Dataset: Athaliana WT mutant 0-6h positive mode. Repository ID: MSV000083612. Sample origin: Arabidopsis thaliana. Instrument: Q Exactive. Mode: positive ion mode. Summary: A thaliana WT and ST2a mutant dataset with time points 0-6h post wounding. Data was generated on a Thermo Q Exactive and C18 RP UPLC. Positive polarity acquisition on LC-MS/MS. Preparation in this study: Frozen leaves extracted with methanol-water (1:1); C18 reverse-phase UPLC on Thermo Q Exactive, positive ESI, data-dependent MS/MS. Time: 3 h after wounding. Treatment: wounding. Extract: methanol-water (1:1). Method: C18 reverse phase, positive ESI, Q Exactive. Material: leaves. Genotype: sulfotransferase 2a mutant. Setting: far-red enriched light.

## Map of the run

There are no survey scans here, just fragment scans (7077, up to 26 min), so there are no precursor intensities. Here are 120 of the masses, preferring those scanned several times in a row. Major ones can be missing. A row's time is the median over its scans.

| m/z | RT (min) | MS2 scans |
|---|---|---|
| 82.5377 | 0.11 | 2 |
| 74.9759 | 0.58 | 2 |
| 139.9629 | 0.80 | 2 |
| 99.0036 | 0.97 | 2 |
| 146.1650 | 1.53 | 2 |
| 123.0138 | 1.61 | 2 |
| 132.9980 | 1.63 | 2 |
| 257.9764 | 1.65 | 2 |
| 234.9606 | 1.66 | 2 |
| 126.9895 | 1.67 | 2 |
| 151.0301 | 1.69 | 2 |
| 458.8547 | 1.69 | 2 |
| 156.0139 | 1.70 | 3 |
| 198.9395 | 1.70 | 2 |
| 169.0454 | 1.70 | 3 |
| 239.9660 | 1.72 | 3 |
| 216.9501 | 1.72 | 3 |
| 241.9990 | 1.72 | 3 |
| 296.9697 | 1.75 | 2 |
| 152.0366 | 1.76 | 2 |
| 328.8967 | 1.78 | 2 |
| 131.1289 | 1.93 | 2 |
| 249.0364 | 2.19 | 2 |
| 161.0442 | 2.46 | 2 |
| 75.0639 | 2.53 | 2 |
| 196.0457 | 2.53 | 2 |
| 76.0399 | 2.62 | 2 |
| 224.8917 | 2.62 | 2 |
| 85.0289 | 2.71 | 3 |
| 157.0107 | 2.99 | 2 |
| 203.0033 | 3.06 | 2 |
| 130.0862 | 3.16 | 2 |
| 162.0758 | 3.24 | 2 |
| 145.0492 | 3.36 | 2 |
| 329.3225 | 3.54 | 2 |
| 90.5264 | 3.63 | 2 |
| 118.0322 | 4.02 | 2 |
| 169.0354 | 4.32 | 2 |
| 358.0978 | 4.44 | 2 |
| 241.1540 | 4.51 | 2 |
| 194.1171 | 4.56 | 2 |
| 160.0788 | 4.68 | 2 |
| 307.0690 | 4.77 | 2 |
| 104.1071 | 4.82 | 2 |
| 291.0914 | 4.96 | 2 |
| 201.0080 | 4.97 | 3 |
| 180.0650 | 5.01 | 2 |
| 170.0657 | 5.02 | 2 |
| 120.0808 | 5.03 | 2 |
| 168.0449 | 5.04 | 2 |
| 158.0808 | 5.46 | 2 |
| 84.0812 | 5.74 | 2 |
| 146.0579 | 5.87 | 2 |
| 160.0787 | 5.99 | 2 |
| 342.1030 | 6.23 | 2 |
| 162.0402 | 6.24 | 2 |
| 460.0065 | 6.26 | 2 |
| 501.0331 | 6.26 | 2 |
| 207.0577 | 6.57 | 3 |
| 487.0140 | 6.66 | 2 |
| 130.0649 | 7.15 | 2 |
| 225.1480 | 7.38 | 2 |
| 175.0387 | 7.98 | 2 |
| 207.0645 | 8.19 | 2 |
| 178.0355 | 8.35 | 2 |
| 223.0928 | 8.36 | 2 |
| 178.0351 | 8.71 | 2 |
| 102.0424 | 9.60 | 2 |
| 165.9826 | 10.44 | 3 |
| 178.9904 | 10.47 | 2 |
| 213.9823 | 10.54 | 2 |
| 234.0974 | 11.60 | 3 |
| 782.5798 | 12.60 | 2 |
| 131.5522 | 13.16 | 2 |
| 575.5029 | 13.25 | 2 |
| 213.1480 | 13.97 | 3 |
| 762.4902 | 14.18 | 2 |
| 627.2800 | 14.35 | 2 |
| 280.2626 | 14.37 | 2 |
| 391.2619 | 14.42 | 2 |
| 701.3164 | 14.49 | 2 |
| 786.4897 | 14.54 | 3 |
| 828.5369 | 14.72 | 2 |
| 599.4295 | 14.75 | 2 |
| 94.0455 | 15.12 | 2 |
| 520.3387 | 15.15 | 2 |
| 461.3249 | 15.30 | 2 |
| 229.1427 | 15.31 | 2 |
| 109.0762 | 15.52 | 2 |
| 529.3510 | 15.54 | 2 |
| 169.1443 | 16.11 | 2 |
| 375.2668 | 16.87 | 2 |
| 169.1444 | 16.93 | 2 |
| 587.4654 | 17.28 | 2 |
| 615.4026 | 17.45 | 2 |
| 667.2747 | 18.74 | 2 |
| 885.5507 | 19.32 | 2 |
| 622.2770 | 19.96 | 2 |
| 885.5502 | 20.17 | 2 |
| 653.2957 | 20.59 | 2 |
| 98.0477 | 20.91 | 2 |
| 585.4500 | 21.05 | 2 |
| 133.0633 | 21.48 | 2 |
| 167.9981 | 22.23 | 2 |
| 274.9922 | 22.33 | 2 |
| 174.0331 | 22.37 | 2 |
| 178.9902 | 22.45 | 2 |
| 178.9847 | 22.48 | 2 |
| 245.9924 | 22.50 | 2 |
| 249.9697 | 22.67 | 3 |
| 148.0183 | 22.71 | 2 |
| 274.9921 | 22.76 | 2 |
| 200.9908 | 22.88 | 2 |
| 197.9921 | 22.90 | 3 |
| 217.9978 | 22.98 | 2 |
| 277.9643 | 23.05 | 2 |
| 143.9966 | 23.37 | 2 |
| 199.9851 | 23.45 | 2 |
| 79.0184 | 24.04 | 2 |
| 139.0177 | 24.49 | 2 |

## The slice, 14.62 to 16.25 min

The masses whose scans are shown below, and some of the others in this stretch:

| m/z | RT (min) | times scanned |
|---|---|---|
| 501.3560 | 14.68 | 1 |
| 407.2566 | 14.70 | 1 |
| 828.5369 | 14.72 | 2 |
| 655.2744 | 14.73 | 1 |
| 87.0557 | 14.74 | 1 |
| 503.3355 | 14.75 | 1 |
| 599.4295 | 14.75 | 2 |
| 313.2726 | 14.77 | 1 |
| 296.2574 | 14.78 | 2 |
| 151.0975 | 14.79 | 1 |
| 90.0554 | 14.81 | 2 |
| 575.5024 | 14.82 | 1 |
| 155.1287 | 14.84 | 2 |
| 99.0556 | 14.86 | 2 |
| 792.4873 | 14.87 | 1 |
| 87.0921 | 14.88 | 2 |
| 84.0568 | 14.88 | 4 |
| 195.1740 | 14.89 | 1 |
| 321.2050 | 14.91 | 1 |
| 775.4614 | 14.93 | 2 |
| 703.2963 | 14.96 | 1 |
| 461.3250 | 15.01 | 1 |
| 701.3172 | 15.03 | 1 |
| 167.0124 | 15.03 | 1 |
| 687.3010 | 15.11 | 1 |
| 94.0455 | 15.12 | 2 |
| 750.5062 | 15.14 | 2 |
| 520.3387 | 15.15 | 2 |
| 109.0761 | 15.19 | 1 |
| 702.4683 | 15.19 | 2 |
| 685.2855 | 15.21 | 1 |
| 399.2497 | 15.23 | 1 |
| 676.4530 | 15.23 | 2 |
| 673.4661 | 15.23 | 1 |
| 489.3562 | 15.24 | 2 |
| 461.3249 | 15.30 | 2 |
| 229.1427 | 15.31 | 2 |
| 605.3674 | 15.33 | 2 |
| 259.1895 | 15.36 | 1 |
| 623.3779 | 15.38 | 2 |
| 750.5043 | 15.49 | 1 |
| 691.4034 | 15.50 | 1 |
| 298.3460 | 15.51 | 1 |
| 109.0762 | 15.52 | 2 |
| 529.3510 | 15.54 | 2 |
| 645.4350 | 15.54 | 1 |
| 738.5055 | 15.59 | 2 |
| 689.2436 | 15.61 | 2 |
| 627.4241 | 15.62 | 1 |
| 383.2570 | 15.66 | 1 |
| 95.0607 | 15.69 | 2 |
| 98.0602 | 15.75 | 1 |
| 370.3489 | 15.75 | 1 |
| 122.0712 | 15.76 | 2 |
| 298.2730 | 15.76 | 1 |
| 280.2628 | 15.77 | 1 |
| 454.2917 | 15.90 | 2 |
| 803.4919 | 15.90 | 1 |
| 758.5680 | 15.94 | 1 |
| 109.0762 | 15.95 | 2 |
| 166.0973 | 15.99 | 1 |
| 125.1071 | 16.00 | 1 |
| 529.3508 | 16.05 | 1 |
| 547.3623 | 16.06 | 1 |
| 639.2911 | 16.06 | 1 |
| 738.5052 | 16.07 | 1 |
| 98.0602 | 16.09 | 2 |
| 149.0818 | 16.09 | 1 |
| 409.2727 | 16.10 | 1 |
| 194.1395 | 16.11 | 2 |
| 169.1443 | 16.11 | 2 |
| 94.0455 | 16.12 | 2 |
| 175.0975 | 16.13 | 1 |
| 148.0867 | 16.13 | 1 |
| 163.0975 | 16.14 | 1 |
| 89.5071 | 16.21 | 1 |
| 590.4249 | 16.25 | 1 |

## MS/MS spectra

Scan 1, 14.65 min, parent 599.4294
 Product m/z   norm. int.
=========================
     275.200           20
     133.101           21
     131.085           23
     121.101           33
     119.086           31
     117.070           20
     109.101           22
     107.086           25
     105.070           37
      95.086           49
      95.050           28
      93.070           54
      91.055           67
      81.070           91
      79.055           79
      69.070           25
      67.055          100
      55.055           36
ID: Formula candidates: C37H59O6+ 0.85. Under C37H59O6+: fragment formulas: 275.200 C18H27O2+, 133.101 C10H13+, 131.085 C10H11+, 121.101 C9H13+, 119.086 C9H11+, 117.070 C9H9+, 109.101 C8H13+, 107.086 C8H11+, 105.070 C8H9+, 95.086 C7H11+, 95.050 C6H7O+, 93.070 C7H9+, 91.055 C7H7+, 81.070 C6H9+, 79.055 C6H7+, 69.070 C5H9+, 67.055 C5H7+, 55.055 C4H7+. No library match.

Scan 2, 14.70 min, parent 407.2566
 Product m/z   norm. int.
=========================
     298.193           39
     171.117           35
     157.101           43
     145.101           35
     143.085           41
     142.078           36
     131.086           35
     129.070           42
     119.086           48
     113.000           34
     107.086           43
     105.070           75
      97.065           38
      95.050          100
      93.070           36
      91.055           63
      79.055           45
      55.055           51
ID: Formula candidates: C27H35O3+ 0.86. Under C27H35O3+: peaks explained: 171.117 C13H15+, 157.101 C12H13+, 145.101 C11H13+, 143.085 C11H11+, 131.086 C10H11+, 129.070 C10H9+, 119.086 C9H11+, 107.086 C8H11+, 105.070 C8H9+, 97.065 C6H9O+, 95.050 C6H7O+, 93.070 C7H9+, 91.055 C7H7+, 79.055 C6H7+, 55.055 C4H7+. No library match.

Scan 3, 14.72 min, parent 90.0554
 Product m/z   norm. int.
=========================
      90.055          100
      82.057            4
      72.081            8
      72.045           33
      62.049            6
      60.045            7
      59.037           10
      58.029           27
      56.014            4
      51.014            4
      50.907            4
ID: Ion C3H8NO2+, likely [M+H]+ of C3H7NO2; structure open.
Structure candidates for C3H7NO2 [M+H]+, most likely first: Alanine, CC(N)C(=O)O, p=0.22; methoxyacetamide, COCC(N)=O, p=0.03; 2-aminocyclopropane-1,1-diol, NC1CC1(O)O, p=0.03; something else, p=0.72
Peak assignments: 90.055 = precursor; 72.045 = C3H6NO+ loss of H2O; 60.045 = C2H6NO+ loss of CH2O; 58.029 = C2H4NO+ loss of CH4O; 56.014 = C2H2NO+

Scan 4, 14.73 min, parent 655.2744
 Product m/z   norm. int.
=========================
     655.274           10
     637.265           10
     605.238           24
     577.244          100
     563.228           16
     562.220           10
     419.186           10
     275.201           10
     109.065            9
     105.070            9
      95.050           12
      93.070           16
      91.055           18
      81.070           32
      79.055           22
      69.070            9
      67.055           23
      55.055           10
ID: Ion formula probably C35H43O12+.
Peak assignments: 655.274 = precursor; 637.265 = C35H41O11+ loss of H2O; 605.238 = C34H37O10+; 577.244 = C33H37O9+ loss of C2H6O3; 563.228 = C32H35O9+ loss of C3H8O3; 419.186 = C26H27O5+; 275.201 = C18H27O2+; 109.065 = C7H9O+; 105.070 = C8H9+; 95.050 = C6H7O+; 93.070 = C7H9+; 91.055 = C7H7+; 81.070 = C6H9+; 79.055 = C6H7+; 69.070 = C5H9+; 67.055 = C5H7+; 55.055 = C4H7+

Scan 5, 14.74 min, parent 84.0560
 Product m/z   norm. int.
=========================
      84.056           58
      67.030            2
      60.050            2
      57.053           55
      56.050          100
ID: Ion C3H6N3+, likely [M+H]+ of C3H5N3; structure open.

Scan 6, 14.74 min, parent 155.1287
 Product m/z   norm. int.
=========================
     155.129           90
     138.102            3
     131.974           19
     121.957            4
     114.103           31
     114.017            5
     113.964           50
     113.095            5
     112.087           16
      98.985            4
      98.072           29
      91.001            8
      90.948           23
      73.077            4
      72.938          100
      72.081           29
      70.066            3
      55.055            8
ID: Ion formula C7H15N4+; adduct and structure open.

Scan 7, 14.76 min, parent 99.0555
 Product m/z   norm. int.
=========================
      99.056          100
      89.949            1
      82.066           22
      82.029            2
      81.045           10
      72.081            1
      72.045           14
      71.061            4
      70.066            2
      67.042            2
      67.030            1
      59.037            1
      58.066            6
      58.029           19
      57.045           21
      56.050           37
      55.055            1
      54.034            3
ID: Ion formula probably C4H7N2O+.
Peak assignments: 99.056 = precursor; 82.029 = C4H4NO+ loss of NH3; 81.045 = C4H5N2+ loss of H2O; 72.045 = C3H6NO+ loss of HCN; 71.061 = C3H7N2+ loss of CO; 58.029 = C2H4NO+ loss of C2H3N; 57.045 = C2H5N2+ loss of C2H2O; 56.050 = C3H6N+ loss of HNCO; 54.034 = C3H4N+ loss of CH3NO

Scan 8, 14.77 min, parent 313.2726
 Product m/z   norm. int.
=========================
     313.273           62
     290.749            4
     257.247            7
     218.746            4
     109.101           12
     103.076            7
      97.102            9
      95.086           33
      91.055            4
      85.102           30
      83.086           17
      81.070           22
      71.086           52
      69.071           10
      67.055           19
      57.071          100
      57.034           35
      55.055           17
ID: Likely the lipid MG 16:0 (C19H38O4, [M+H-H2O]+).
Peak assignments: 313.273 = precursor; 109.101 = C8H13+; 103.076 = C5H11O2+; 97.102 = C7H13+; 95.086 = C7H11+; 91.055 = C7H7+; 85.102 = C6H13+; 83.086 = C6H11+; 81.070 = C6H9+; 71.086 = C5H11+; 69.071 = C5H9+; 67.055 = C5H7+; 57.071 = C4H9+; 57.034 = C3H5O+; 55.055 = C4H7+

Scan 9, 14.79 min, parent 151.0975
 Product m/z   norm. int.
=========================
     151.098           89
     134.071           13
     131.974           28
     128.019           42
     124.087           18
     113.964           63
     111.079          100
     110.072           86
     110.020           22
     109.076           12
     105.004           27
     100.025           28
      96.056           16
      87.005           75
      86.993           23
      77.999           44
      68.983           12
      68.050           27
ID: Ion formula C7H11N4+; adduct and structure open.

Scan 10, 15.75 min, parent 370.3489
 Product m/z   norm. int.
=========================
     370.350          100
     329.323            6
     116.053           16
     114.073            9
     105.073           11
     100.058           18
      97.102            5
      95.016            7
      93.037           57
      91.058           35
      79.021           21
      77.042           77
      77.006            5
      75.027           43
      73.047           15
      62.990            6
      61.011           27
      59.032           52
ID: By mass alone: 97.102 C7H13+. No confident formula. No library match.

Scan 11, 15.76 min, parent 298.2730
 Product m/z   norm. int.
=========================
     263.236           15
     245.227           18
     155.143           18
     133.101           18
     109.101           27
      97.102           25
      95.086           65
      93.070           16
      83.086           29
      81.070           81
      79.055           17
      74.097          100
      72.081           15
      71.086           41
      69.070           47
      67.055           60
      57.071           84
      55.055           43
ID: Ion formula C18H36NO2+; adduct and structure open.
Peak assignments: 245.227 = C18H29+ loss of 2 H2O + NH3; 155.143 = C10H19O+; 133.101 = C10H13+; 109.101 = C8H13+; 97.102 = C7H13+; 95.086 = C7H11+; 93.070 = C7H9+; 83.086 = C6H11+; 81.070 = C6H9+; 79.055 = C6H7+; 71.086 = C5H11+; 69.070 = C5H9+; 67.055 = C5H7+; 57.071 = C4H9+; 55.055 = C4H7+

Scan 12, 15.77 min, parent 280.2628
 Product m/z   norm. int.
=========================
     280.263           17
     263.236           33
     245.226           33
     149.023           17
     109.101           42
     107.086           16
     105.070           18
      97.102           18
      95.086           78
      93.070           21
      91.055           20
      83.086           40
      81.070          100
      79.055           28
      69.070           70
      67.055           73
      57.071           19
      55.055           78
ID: Ion formula C18H34NO+; adduct and structure open. Likely class: Fatty Acyls.
Peak assignments: 280.263 = precursor; 245.226 = C18H29+ loss of H2O + NH3; 109.101 = C8H13+; 107.086 = C8H11+; 105.070 = C8H9+; 97.102 = C7H13+; 95.086 = C7H11+; 93.070 = C7H9+; 91.055 = C7H7+; 83.086 = C6H11+; 81.070 = C6H9+; 79.055 = C6H7+; 69.070 = C5H9+; 67.055 = C5H7+; 57.071 = C4H9+; 55.055 = C4H7+

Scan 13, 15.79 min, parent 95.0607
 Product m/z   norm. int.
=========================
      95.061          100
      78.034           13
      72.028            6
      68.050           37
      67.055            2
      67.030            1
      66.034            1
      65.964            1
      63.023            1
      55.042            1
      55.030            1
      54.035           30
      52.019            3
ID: Ion formula C5H7N2+; adduct and structure open.
Peak assignments: 95.061 = precursor; 78.034 = C5H4N+ loss of NH3; 68.050 = C4H6N+ loss of HCN; 54.035 = C3H4N+ loss of C2H3N; 52.019 = C3H2N+ loss of C2H5N

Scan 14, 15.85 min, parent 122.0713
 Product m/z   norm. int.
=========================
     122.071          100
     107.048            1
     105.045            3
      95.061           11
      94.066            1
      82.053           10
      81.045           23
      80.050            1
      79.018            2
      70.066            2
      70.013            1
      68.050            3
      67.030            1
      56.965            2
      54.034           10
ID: Ion formula C6H8N3+; adduct and structure open.
Peak assignments: 122.071 = precursor; 105.045 = C6H5N2+ loss of NH3; 95.061 = C5H7N2+ loss of HCN; 81.045 = C4H5N2+ loss of C2H3N; 80.050 = C5H6N+ loss of CH2N2; 68.050 = C4H6N+ loss of C2H2N2; 67.030 = C3H3N2+ loss of C3H5N; 54.034 = C3H4N+ loss of C3H4N2

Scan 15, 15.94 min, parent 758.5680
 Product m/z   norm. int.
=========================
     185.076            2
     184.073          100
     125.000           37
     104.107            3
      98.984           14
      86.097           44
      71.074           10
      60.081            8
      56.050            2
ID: [M+H]+ of PC 34:2, C42H80NO8P (rule-based lipid annotation).
Peak assignments: 184.073 = C5H15NO4P+; 125.000 = C2H6O4P+; 98.984 = H4O4P+; 86.097 = C5H12N+; 60.081 = C3H10N+

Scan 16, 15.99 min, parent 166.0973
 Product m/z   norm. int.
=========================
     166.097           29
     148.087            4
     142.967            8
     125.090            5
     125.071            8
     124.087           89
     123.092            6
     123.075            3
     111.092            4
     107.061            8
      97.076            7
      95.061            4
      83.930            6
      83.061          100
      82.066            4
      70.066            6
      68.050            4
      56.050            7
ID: Ion C8H12N3O+, likely [M+H]+ of C8H11N3O; structure open.
Structure candidates for C8H11N3O [M+H]+, most likely first: N-(2,5-dimethylpyrimidin-4-yl)acetamide, CC(=O)Nc1nc(C)ncc1C (in silico), p=0.07; CC(=O)Nc1cnc(C)nc1C (in silico), p=0.04; something else, p=0.89
Peak assignments: 166.097 = precursor; 125.071 = C6H9N2O+ loss of C2H3N; 124.087 = C6H10N3+ loss of C2H2O; 123.092 = C7H11N2+ loss of HNCO; 107.061 = C6H7N2+ loss of C2H5NO; 97.076 = C5H9N2+ loss of C3H3NO; 83.061 = C4H7N2+ loss of C4H5NO; 82.066 = C5H8N+ loss of C3H4N2O; 70.066 = C4H8N+ loss of C4H4N2O; 68.050 = C4H6N+ loss of C4H6N2O; 56.050 = C3H6N+

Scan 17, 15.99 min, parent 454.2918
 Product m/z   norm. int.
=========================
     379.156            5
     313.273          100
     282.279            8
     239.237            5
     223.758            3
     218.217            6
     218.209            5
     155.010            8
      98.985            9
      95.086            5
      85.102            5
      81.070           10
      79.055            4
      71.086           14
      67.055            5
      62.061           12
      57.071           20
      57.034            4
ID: lysophosphatidylethanolamine; LPE 16:0; C21H44NO7P; [M+H]+.
Peak assignments: 155.010 = C3H8O5P+; 98.985 = H4O4P+; 95.086 = C7H11+; 85.102 = C6H13+; 81.070 = C6H9+; 79.055 = C6H7+; 71.086 = C5H11+; 67.055 = C5H7+; 62.061 = C2H8NO+; 57.071 = C4H9+

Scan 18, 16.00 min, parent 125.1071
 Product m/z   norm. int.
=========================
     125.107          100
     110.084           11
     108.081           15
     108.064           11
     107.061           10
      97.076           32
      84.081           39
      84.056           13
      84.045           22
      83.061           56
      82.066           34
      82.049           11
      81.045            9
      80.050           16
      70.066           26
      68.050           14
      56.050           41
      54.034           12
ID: Ion formula C7H13N2+; adduct and structure open.
Peak assignments: 125.107 = precursor; 108.081 = C7H10N+ loss of NH3; 97.076 = C5H9N2+ loss of C2H4; 84.081 = C5H10N+ loss of C2H3N; 83.061 = C4H7N2+ loss of C3H6; 82.066 = C5H8N+ loss of C2H5N; 81.045 = C4H5N2+ loss of C3H8; 80.050 = C5H6N+ loss of C2H7N; 70.066 = C4H8N+ loss of C3H5N; 68.050 = C4H6N+ loss of C3H7N; 56.050 = C3H6N+ loss of C4H7N; 54.034 = C3H4N+ loss of C4H9N

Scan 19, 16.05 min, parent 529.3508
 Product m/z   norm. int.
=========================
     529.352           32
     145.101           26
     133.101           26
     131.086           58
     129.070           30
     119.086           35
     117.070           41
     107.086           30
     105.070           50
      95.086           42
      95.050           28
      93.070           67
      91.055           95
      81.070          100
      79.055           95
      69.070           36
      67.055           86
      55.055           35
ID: Ion formula C32H49O6+; adduct and structure open.
Peak assignments: 529.352 = precursor; 145.101 = C11H13+; 133.101 = C10H13+; 131.086 = C10H11+; 129.070 = C10H9+; 119.086 = C9H11+; 117.070 = C9H9+; 107.086 = C8H11+; 105.070 = C8H9+; 95.086 = C7H11+; 95.050 = C6H7O+; 93.070 = C7H9+; 91.055 = C7H7+; 81.070 = C6H9+; 79.055 = C6H7+; 69.070 = C5H9+; 67.055 = C5H7+; 55.055 = C4H7+

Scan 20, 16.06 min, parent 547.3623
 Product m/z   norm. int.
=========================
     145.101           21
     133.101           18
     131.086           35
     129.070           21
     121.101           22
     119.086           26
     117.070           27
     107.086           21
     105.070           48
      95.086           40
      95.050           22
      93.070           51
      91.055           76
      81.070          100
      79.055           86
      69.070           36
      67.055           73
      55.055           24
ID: Level 3: related to the [M+H-H2O]+ ion of alisol A 24-acetate, CC(=O)OC(C(O)CC(C)C1=C2CC(O)C3C4(C)CCC(=O)C(C)(C)C4CCC3(C)C2(C)CC1)C(C)(C)O, with +O2 (+31.9898 Da). That gives C32H51O7+. The formula is firmer than the structure.
Peak assignments: 145.101 = C11H13+; 133.101 = C10H13+; 131.086 = C10H11+; 121.101 = C9H13+; 119.086 = C9H11+; 117.070 = C9H9+; 107.086 = C8H11+; 105.070 = C8H9+; 95.086 = C7H11+; 93.070 = C7H9+; 91.055 = C7H7+; 81.070 = C6H9+; 79.055 = C6H7+; 69.070 = C5H9+; 67.055 = C5H7+; 55.055 = C4H7+

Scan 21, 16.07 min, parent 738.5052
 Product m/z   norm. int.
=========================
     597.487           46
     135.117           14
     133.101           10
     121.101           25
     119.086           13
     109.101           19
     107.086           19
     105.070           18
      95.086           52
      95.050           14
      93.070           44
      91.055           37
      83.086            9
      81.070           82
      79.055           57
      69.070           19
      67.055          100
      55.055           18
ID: Level 3: PE 36:5 | C41H72NO8P | [M+H]+. Only the total of carbons and double bonds is known.
Peak assignments: 135.117 = C10H15+; 133.101 = C10H13+; 121.101 = C9H13+; 119.086 = C9H11+; 109.101 = C8H13+; 107.086 = C8H11+; 105.070 = C8H9+; 95.086 = C7H11+; 95.050 = C6H7O+; 93.070 = C7H9+; 91.055 = C7H7+; 83.086 = C6H11+; 81.070 = C6H9+; 79.055 = C6H7+; 69.070 = C5H9+; 67.055 = C5H7+; 55.055 = C4H7+

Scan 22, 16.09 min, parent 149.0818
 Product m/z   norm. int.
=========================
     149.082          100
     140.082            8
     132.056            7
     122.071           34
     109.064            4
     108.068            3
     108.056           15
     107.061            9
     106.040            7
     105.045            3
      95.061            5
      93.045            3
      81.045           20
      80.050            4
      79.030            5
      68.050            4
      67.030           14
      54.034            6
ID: Ion formula C7H9N4+; adduct and structure open.
Peak assignments: 149.082 = precursor; 132.056 = C7H6N3+ loss of NH3; 122.071 = C6H8N3+ loss of HCN; 109.064 = C5H7N3+•; 108.056 = C5H6N3+ loss of C2H3N; 107.061 = C6H7N2+ loss of CH2N2; 106.040 = C5H4N3+ loss of C2H5N; 105.045 = C6H5N2+ loss of CH4N2; 95.061 = C5H7N2+ loss of C2H2N2; 93.045 = C5H5N2+ loss of C2H4N2; 81.045 = C4H5N2+ loss of C3H4N2; 80.050 = C5H6N+ loss of C2H3N3; 79.030 = C4H3N2+ loss of C3H6N2; 68.050 = C4H6N+ loss of C3H3N3; 67.030 = C3H3N2+ loss of C4H6N2; 54.034 = C3H4N+ loss of C4H5N3

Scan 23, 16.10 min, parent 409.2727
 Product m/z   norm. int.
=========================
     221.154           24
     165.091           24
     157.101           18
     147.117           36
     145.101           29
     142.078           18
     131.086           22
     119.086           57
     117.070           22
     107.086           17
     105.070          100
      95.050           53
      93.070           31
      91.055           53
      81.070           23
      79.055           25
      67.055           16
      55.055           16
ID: Ion formula C27H37O3+; adduct and structure open.
Peak assignments: 221.154 = C14H21O2+; 165.091 = C10H13O2+; 157.101 = C12H13+; 147.117 = C11H15+; 145.101 = C11H13+; 142.078 = C11H10+•; 131.086 = C10H11+; 119.086 = C9H11+; 117.070 = C9H9+; 107.086 = C8H11+; 105.070 = C8H9+; 95.050 = C6H7O+; 93.070 = C7H9+; 91.055 = C7H7+; 81.070 = C6H9+; 79.055 = C6H7+; 67.055 = C5H7+; 55.055 = C4H7+

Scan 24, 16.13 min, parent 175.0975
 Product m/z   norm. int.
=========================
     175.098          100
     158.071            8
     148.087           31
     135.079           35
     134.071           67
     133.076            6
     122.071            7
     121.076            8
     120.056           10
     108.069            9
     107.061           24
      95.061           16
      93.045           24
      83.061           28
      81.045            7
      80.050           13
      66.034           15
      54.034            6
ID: Ion formula C9H11N4+; adduct and structure open.
Peak assignments: 175.098 = precursor; 158.071 = C9H8N3+ loss of NH3; 148.087 = C8H10N3+ loss of HCN; 135.079 = C7H9N3+•; 134.071 = C7H8N3+ loss of C2H3N; 133.076 = C8H9N2+ loss of CH2N2; 122.071 = C6H8N3+ loss of C3H3N; 121.076 = C7H9N2+ loss of C2H2N2; 120.056 = C6H6N3+ loss of C3H5N; 108.069 = C6H8N2+•; 107.061 = C6H7N2+ loss of C3H4N2; 95.061 = C5H7N2+ loss of C4H4N2; 93.045 = C5H5N2+ loss of C4H6N2; 83.061 = C4H7N2+ loss of C5H4N2; 81.045 = C4H5N2+ loss of C5H6N2; 80.050 = C5H6N+ loss of C4H5N3; 66.034 = C4H4N+; 54.034 = C3H4N+

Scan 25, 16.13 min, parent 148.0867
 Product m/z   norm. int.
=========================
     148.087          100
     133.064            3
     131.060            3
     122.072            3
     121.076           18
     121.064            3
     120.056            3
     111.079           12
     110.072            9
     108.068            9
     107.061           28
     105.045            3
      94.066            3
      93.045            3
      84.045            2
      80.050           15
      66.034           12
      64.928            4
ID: Ion formula C8H10N3+; adduct and structure open. May be an in-source fragment.
Peak assignments: 148.087 = precursor; 133.064 = C7H7N3+•; 131.060 = C8H7N2+ loss of NH3; 122.072 = C6H8N3+ loss of C2H2; 121.076 = C7H9N2+ loss of HCN; 120.056 = C6H6N3+ loss of C2H4; 110.072 = C5H8N3+ loss of C3H2; 108.068 = C6H8N2+•; 107.061 = C6H7N2+ loss of C2H3N; 105.045 = C6H5N2+ loss of C2H5N; 94.066 = C6H8N+ loss of C2H2N2; 93.045 = C5H5N2+ loss of C3H5N; 80.050 = C5H6N+ loss of C3H4N2; 66.034 = C4H4N+ loss of C4H6N2

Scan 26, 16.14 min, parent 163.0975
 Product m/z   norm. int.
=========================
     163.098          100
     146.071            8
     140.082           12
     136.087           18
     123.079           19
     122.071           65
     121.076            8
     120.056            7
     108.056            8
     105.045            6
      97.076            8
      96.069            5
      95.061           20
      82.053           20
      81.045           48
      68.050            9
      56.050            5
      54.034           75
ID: Ion formula C8H11N4+; adduct and structure open.
Peak assignments: 163.098 = precursor; 146.071 = C8H8N3+ loss of NH3; 136.087 = C7H10N3+ loss of HCN; 123.079 = C6H9N3+•; 122.071 = C6H8N3+ loss of C2H3N; 121.076 = C7H9N2+ loss of CH2N2; 120.056 = C6H6N3+ loss of C2H5N; 108.056 = C5H6N3+ loss of C3H5N; 105.045 = C6H5N2+ loss of C2H6N2; 97.076 = C5H9N2+ loss of C3H2N2; 95.061 = C5H7N2+ loss of C3H4N2; 81.045 = C4H5N2+ loss of C4H6N2; 68.050 = C4H6N+ loss of C4H5N3; 56.050 = C3H6N+; 54.034 = C3H4N+

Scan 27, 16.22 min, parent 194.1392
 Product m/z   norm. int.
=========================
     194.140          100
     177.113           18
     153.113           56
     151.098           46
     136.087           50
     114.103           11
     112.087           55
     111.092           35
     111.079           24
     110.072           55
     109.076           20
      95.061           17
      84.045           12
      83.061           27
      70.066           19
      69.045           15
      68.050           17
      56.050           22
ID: Ion formula C9H16N5+; adduct and structure open.
Peak assignments: 194.140 = precursor; 153.113 = C7H13N4+ loss of C2H3N; 151.098 = C7H11N4+ loss of C2H5N; 136.087 = C7H10N3+ loss of C2H6N2; 114.103 = C5H12N3+ loss of C4H4N2; 112.087 = C5H10N3+ loss of C4H6N2; 111.092 = C6H11N2+ loss of C3H5N3; 110.072 = C5H8N3+ loss of C4H8N2; 109.076 = C6H9N2+ loss of C3H7N3; 95.061 = C5H7N2+ loss of C4H9N3; 83.061 = C4H7N2+; 70.066 = C4H8N+; 69.045 = C3H5N2+; 68.050 = C4H6N+; 56.050 = C3H6N+

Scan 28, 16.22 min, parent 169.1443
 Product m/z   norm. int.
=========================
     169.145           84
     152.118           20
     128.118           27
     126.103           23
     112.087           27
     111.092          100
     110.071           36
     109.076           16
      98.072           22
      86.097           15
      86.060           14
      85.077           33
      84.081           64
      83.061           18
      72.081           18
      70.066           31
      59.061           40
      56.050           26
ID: Ion formula C8H17N4+; adduct and structure open.
Peak assignments: 169.145 = precursor; 152.118 = C8H14N3+ loss of NH3; 128.118 = C6H14N3+ loss of C2H3N; 126.103 = C6H12N3+ loss of C2H5N; 112.087 = C5H10N3+ loss of C3H7N; 111.092 = C6H11N2+ loss of C2H6N2; 110.071 = C5H8N3+ loss of C3H9N; 109.076 = C6H9N2+ loss of C2H8N2; 98.072 = C4H8N3+ loss of C4H9N; 86.097 = C5H12N+ loss of C3H5N3; 85.077 = C4H9N2+ loss of C4H8N2; 84.081 = C5H10N+ loss of C3H7N3; 83.061 = C4H7N2+ loss of C4H10N2; 72.081 = C4H10N+ loss of C4H7N3; 70.066 = C4H8N+ loss of C4H9N3; 59.061 = C2H7N2+; 56.050 = C3H6N+

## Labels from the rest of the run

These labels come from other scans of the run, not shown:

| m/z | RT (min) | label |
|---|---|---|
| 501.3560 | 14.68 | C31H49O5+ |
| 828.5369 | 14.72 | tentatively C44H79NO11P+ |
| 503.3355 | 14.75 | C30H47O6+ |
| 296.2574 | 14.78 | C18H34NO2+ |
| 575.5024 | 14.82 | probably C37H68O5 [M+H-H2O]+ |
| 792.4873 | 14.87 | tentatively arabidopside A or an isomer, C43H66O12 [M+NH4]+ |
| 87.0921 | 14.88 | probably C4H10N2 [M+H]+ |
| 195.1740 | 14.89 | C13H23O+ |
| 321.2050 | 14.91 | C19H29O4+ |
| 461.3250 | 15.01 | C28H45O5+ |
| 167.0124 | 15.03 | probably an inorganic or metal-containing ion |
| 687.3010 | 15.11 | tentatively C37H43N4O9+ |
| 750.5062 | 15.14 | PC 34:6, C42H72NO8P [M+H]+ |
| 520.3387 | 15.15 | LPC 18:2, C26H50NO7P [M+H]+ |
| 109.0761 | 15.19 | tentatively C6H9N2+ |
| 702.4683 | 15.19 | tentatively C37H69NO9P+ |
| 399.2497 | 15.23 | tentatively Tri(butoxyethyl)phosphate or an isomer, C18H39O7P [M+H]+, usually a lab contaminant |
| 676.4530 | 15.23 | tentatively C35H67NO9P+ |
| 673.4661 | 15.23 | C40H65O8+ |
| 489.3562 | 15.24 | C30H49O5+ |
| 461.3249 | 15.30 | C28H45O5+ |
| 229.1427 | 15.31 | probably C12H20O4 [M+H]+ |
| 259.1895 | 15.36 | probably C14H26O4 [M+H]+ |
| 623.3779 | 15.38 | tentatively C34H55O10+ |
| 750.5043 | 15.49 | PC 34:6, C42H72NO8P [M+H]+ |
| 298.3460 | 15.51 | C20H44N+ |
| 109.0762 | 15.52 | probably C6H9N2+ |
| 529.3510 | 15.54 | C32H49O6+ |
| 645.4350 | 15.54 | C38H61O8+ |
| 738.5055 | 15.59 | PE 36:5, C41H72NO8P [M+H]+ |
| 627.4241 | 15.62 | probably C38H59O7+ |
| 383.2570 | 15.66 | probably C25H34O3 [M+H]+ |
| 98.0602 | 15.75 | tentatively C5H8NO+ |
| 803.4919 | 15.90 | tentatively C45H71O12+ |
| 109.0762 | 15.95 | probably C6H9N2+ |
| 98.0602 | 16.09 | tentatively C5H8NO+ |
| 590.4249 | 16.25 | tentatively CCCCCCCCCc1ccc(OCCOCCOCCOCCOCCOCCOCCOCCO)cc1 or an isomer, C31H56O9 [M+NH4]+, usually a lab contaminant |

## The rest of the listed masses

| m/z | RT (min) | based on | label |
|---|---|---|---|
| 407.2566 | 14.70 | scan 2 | unassigned |
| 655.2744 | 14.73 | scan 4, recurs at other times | tentatively C35H43O12+ (perhaps background, or a peak's tail) |
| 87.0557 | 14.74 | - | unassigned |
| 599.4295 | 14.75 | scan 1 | unassigned |
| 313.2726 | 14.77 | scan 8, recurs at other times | likely MG 16:0, C19H38O4 [M+H-H2O]+ (perhaps background, or a peak's tail) |
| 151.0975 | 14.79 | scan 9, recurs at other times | probably C7H11N4+ (perhaps background, or a peak's tail) |
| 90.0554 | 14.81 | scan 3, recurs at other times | probably C3H7NO2 [M+H]+ (perhaps background, or a peak's tail) |
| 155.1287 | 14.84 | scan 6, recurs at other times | probably C7H15N4+ (perhaps background, or a peak's tail) |
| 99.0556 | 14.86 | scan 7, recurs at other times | tentatively C4H7N2O+ (perhaps background, or a peak's tail) |
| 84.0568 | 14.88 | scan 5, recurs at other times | probably C3H5N3 [M+H]+ (perhaps background, or a peak's tail) |
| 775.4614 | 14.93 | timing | probably [M+H]+ of the molecule that gives 792.4873 (tentatively arabidopside A or an isomer) |
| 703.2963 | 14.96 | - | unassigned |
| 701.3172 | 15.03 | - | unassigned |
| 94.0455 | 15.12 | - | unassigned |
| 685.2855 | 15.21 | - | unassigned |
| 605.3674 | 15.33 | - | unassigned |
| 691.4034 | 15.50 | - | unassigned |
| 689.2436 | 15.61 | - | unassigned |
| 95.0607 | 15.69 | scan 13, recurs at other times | C5H7N2+ (perhaps background, or a peak's tail) |
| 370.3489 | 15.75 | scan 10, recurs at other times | unassigned (perhaps background, or a peak's tail) |
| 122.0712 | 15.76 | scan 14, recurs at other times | C6H8N3+ (perhaps background, or a peak's tail) |
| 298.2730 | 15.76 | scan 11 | C18H36NO2+ |
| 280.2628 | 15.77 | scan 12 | C18H34NO+ |
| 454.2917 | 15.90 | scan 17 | LPE 16:0, C21H44NO7P [M+H]+ |
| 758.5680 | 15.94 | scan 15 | PC 34:2, C42H80NO8P [M+H]+ |
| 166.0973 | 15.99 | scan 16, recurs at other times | probably C8H11N3O [M+H]+ (perhaps background, or a peak's tail) |
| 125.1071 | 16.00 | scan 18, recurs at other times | C7H13N2+ (perhaps background, or a peak's tail) |
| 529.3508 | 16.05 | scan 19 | C32H49O6+ |
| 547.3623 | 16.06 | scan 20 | C32H51O7+ |
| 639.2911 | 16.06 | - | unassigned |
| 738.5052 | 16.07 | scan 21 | PE 36:5, C41H72NO8P [M+H]+ |
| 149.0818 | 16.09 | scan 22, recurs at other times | C7H9N4+ (perhaps background, or a peak's tail) |
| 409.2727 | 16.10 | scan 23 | C27H37O3+ |
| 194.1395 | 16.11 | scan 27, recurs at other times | C9H16N5+ (perhaps background, or a peak's tail) |
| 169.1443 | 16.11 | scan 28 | C8H17N4+ |
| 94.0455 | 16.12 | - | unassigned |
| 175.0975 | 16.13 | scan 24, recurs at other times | C9H11N4+ (perhaps background, or a peak's tail) |
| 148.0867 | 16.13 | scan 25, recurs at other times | C8H10N3+ (perhaps background, or a peak's tail) |
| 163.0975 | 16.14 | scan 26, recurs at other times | C8H11N4+ (perhaps background, or a peak's tail) |
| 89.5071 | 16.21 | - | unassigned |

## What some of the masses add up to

- At 14.87 min, 2 masses probably come from one molecule, tentatively arabidopside A or an isomer (C43H66O12): 792.4873 [M+NH4]+ and 775.4614 [M+H]+.